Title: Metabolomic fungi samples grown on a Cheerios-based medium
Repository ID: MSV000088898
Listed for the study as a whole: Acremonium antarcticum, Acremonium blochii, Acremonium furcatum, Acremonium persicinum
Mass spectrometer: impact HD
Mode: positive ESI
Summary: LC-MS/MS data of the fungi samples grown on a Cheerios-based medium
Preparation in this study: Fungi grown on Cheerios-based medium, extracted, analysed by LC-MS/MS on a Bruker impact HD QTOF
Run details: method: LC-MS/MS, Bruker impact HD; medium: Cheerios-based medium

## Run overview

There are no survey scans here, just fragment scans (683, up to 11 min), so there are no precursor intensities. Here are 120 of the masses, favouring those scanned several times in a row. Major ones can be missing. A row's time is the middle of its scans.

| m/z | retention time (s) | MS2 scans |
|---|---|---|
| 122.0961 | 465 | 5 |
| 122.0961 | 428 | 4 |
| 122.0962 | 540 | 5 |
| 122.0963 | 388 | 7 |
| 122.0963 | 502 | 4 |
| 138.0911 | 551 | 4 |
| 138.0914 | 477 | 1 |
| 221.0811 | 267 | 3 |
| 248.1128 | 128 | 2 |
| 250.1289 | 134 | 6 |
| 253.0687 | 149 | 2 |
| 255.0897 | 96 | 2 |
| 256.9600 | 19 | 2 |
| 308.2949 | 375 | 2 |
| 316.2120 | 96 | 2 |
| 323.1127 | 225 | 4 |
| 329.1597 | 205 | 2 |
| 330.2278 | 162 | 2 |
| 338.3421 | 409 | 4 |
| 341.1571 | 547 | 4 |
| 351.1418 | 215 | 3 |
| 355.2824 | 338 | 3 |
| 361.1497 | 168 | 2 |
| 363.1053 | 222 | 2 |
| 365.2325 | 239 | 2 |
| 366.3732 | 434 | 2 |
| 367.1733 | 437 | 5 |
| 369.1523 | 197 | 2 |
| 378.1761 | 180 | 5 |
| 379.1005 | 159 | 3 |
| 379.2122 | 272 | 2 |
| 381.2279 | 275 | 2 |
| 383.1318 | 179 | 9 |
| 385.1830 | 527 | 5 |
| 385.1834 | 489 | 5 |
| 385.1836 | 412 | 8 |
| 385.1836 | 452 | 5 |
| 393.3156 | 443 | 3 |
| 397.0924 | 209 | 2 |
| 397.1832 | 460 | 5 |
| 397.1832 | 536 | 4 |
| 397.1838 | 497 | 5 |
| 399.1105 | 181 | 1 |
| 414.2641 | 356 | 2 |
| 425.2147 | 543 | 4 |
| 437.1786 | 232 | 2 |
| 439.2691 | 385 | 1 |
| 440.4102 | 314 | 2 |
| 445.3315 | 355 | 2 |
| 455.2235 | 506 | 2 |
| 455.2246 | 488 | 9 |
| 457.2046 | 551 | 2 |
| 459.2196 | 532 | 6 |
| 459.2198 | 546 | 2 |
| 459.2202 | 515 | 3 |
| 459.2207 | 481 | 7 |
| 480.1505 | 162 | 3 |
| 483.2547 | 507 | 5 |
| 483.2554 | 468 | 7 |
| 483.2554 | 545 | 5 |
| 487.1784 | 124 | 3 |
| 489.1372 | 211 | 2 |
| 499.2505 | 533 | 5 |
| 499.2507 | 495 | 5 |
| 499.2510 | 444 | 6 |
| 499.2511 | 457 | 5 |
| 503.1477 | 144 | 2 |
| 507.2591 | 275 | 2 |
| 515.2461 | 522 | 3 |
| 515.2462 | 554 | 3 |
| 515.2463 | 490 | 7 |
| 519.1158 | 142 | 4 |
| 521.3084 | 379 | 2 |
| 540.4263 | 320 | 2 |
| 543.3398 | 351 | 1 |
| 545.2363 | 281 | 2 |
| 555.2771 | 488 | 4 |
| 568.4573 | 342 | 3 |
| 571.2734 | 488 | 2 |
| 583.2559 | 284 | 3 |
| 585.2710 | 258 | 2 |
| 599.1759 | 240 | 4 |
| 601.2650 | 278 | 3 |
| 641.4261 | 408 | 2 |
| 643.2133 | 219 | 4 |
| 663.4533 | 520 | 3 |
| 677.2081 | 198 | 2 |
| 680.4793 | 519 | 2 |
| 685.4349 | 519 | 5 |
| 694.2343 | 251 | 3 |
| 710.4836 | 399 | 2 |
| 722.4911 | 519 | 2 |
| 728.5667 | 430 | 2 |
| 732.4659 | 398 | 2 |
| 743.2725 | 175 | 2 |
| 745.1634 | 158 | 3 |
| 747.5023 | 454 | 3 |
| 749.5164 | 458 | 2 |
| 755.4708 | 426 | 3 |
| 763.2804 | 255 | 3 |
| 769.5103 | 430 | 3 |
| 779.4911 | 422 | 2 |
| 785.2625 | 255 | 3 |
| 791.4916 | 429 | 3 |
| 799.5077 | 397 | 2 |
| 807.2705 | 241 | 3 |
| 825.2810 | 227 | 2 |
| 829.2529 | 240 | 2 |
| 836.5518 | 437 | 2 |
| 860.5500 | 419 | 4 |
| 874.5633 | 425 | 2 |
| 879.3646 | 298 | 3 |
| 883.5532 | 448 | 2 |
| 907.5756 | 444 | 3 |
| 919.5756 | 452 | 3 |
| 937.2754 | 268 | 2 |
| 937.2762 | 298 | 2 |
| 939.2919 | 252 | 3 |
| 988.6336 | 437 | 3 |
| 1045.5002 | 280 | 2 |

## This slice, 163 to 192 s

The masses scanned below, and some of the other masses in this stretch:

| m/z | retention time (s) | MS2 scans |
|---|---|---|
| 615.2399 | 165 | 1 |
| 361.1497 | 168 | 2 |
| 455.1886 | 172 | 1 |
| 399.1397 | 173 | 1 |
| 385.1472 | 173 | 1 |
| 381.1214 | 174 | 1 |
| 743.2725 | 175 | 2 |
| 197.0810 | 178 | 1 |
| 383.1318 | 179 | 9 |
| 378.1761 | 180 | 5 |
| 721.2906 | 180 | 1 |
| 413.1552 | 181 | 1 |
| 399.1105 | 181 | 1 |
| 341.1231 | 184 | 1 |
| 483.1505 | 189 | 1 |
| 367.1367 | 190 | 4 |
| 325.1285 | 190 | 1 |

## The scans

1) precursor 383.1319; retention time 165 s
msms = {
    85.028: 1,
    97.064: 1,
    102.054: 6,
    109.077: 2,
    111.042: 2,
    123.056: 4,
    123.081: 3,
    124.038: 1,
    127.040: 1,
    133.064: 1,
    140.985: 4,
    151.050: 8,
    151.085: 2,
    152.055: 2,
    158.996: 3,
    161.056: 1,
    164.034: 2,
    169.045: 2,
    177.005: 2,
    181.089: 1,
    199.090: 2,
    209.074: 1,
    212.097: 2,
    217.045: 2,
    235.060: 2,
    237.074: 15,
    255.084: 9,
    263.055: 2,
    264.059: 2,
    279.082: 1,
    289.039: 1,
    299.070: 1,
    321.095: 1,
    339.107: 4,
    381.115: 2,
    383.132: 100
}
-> Ion formula C16H24NaO9+; adduct and structure open. This ion alone may not settle the call.

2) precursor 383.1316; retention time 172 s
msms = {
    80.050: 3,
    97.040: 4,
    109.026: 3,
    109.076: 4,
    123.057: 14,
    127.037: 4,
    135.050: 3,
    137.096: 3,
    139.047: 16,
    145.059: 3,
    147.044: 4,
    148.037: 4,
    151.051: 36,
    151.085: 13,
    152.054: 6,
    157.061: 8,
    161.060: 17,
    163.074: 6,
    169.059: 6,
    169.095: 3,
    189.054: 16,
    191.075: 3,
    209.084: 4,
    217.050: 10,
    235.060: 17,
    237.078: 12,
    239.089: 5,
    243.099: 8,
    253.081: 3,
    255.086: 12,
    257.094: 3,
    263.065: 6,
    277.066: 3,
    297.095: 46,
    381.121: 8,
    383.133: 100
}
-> Likely formula C16H24O9 ([M+Na]+, ion C16H24NaO9+). This ion alone may not settle the call. Confidence 0.89.
Annotated peaks: 109.026 = C4H6NaO2+; 137.096 = C9H13O+; 147.044 = C9H7O2+; 157.061 = C9H10NaO+; 161.060 = C10H9O2+; 189.054 = C11H9O3+; 243.099 = C13H16NaO3+; 255.086 = C12H15O6+; 277.066 = C12H14NaO6+; 383.133 = C16H24NaO9+ precursor

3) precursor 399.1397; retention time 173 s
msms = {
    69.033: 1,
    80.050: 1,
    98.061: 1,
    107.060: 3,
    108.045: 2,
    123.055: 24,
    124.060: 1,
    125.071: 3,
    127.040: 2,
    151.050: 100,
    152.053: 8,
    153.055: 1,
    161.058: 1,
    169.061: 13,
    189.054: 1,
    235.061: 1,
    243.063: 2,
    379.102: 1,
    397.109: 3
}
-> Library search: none. Ranked ion formulas (unconfirmed): C17H23N2O9+ 0.58. Top candidate: [M+H]+ of C17H22N2O9. Under C17H23N2O9+: peaks explained: 169.061 C7H9N2O3+, 151.050 C7H7N2O2+.

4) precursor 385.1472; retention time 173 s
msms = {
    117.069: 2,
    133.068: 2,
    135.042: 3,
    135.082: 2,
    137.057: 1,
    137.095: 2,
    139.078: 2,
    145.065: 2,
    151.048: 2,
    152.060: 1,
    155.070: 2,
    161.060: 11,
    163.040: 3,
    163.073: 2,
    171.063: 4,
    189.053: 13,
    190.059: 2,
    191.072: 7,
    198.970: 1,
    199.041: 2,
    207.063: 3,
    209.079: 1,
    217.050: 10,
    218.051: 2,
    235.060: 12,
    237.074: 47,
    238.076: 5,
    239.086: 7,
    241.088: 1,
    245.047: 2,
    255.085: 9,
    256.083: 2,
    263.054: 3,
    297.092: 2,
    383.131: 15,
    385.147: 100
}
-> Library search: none. No formula scored well.

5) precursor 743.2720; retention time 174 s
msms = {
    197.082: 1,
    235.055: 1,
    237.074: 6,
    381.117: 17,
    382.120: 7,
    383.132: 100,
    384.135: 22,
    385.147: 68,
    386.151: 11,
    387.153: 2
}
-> Comes out with scan 2, and together they fit one molecule, C16H24O9, as [M+Na]+ there and [2M+Na]+ here. That would make the ion C32H48NaO18+.

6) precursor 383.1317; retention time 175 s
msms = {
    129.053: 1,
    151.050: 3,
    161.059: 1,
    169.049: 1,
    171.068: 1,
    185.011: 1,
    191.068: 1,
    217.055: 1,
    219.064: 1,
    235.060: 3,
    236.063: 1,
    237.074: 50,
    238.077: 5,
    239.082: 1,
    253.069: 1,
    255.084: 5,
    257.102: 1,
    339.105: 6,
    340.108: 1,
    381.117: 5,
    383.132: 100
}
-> Likely formula C16H24O9 ([M+Na]+, ion C16H24NaO9+). This ion alone may not settle the call. Confidence 0.91.

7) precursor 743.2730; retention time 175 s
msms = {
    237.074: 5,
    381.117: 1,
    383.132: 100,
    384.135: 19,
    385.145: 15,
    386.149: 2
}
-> Comes out with scan 2, and the two masses fit one molecule, C16H24O9, as [M+Na]+ there and [2M+Na]+ here. That would make the ion C32H48NaO18+.

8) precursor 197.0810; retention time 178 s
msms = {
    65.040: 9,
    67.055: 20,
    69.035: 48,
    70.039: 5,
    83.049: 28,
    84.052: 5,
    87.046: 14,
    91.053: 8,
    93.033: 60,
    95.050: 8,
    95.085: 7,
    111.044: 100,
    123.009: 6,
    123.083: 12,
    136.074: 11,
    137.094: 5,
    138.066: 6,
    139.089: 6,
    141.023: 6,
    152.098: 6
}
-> Likely formula C10H12O4 ([M+H]+, ion C10H13O4+). Confidence 0.70.
Annotated peaks: 67.055 = C5H7+; 69.035 = C4H5O+; 83.049 = C5H7O+; 91.053 = C7H7+; 93.033 = C6H5O+; 95.050 = C6H7O+; 95.085 = C7H11+; 111.044 = C6H7O2+ (C4H6O2 lost)

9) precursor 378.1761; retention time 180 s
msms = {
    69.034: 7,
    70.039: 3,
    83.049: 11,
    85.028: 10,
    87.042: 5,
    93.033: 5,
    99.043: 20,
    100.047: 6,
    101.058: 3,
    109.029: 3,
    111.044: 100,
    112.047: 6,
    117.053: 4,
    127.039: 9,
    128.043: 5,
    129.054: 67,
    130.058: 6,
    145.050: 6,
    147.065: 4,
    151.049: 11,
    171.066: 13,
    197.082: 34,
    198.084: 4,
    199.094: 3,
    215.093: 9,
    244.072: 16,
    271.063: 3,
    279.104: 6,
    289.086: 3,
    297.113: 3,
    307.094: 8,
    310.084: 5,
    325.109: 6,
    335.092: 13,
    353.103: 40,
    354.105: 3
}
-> Elutes with scan 2, and together they fit one molecule, C16H24O9, as [M+Na]+ there and [M+NH4]+ here. The ion is then C16H28NO9+.
Annotated peaks: 69.034 = C4H5O+; 83.049 = C5H7O+; 85.028 = C4H5O2+; 93.033 = C6H5O+; 99.043 = C5H7O2+; 111.044 = C6H7O2+; 127.039 = C6H7O3+; 129.054 = C6H9O3+; 145.050 = C6H9O4+; 147.065 = C6H11O4+; 171.066 = C8H11O4+; 197.082 = C10H13O4+

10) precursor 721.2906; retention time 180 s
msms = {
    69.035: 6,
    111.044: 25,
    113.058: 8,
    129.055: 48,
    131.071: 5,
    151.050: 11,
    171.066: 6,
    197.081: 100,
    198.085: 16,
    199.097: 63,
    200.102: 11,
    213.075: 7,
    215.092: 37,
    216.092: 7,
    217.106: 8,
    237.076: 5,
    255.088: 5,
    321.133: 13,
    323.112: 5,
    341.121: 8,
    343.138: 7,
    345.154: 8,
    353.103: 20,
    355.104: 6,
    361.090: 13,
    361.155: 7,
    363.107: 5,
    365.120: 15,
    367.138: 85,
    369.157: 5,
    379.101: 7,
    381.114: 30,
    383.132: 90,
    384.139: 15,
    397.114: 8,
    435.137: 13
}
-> Appears at about the same time as scan 2, and together they fit one molecule, C16H24O9, as [M+Na]+ there and [2M+H]+ here. The ion is then C32H49O18+.
Annotated peaks: 111.044 = C6H7O2+; 129.055 = C6H9O3+; 131.071 = C6H11O3+; 197.081 = C10H13O4+; 199.097 = C10H15O4+; 213.075 = C10H13O5+; 215.092 = C10H15O5+; 217.106 = C10H17O5+; 237.076 = C12H13O5+; 255.088 = C12H15O6+; 321.133 = C17H21O6+; 323.112 = C16H19O7+; 341.121 = C16H21O8+; 343.138 = C16H23O8+; 345.154 = C16H25O8+; 353.103 = C20H17O6+; 355.104 = C16H19O9+; 361.090 = C18H17O8+; 363.107 = C18H19O8+; 365.120 = C18H21O8+; 367.138 = C18H23O8+; 369.157 = C18H25O8+; 379.101 = C18H19O9+; 383.132 = C18H23O9+; 397.114 = C18H21O10+

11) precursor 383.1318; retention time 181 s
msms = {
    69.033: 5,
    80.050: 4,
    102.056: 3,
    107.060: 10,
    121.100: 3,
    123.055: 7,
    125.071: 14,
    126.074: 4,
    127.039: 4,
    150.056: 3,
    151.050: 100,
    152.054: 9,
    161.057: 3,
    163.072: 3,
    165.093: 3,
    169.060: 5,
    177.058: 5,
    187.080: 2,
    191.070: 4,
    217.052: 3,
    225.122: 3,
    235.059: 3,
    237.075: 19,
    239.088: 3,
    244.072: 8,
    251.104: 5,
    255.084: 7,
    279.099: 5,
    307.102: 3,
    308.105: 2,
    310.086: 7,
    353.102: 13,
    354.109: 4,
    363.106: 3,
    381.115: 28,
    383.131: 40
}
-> Ion formula C16H24NaO9+; adduct and structure open. This ion alone may not settle the call. Some main peaks are unassigned, so the spectrum may be mixed.

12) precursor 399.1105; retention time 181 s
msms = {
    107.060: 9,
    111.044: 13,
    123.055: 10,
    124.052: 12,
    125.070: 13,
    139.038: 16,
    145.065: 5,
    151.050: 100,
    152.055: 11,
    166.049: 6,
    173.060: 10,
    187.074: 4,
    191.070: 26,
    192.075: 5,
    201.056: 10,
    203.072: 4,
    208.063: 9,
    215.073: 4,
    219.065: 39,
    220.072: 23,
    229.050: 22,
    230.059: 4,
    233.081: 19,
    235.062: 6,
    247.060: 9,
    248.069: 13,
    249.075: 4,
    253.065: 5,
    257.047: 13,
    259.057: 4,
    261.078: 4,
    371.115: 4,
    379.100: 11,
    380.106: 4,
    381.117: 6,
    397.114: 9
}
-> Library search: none. Ranked ion formulas (unconfirmed): C20H20N2O5P+ 0.18.

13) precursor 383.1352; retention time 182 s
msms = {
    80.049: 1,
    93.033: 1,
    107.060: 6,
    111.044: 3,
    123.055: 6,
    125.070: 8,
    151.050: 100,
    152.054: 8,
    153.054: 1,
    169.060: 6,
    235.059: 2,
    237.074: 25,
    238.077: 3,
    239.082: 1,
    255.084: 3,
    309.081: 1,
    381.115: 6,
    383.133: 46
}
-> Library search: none. Ranked ion formulas (unconfirmed): C19H19N4O5+ 0.34.

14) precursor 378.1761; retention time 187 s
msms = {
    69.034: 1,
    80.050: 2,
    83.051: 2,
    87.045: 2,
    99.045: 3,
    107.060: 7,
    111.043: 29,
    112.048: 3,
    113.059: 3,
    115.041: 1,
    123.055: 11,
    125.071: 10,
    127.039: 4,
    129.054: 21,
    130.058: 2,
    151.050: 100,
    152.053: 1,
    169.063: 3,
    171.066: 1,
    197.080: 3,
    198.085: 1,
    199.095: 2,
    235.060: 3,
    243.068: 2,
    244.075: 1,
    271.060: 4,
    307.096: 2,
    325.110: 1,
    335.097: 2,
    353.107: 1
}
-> This mass peaks at the same time as that of scan 2, and together they fit one molecule, C16H24O9, as [M+Na]+ there and [M+NH4]+ here. So this ion is probably C16H28NO9+.

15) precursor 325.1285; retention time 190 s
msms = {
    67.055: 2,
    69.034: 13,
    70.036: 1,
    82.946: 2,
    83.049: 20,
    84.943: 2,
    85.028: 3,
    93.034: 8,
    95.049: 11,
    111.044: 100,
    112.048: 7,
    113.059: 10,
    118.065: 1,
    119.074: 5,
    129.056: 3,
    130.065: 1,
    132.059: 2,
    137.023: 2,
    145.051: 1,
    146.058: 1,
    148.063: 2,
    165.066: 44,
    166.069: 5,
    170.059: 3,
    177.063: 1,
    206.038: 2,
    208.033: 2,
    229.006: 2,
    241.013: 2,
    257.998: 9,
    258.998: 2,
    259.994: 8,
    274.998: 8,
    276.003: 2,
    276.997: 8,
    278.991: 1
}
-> Ion formula probably C16H21O7+. Confidence 0.73.
Annotated peaks: 69.034 = C4H5O+; 83.049 = C5H7O+; 93.034 = C6H5O+; 95.049 = C6H7O+; 111.044 = C6H7O2+; 113.059 = C6H9O2+

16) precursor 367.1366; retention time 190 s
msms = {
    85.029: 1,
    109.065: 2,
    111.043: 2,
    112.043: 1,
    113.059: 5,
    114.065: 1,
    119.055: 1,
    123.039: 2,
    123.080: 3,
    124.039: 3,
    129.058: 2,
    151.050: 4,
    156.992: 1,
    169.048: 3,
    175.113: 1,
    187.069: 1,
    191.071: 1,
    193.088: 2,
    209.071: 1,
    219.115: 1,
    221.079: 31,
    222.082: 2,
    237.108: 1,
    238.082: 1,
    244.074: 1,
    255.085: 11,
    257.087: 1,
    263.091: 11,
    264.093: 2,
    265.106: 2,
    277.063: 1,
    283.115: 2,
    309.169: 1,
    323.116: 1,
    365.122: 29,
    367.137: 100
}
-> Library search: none. No formula scored well. Precursor loses C6H10O4 to 221.079. Low-mass fragments fit 109.065 C7H9O+.

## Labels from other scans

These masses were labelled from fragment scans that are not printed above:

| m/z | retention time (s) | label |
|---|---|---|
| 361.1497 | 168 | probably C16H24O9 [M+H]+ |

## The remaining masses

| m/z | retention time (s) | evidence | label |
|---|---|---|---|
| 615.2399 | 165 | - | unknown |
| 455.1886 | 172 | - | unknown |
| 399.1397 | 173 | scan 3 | unknown |
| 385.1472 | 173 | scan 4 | unknown |
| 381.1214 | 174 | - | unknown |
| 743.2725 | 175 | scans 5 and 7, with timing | probably [2M+Na]+ of the molecule that gives 378.1761 (C16H24O9) |
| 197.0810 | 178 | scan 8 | probably C10H12O4 [M+H]+ |
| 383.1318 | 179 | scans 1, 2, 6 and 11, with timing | probably [M+Na]+ of the molecule that gives 378.1761 (C16H24O9) |
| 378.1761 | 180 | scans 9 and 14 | probably C16H24O9 [M+NH4]+ |
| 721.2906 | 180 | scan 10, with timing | probably [2M+H]+ of the molecule that gives 378.1761 (C16H24O9) |
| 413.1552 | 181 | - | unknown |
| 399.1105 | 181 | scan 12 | unknown |
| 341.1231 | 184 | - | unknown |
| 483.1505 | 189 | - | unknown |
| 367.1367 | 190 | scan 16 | unknown |
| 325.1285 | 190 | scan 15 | tentatively C16H21O7+ |

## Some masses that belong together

- At 180 s, 4 masses probably come from one molecule, C16H24O9: 378.1761 [M+NH4]+, 383.1318 [M+Na]+, 721.2906 [2M+H]+ and 743.2725 [2M+Na]+.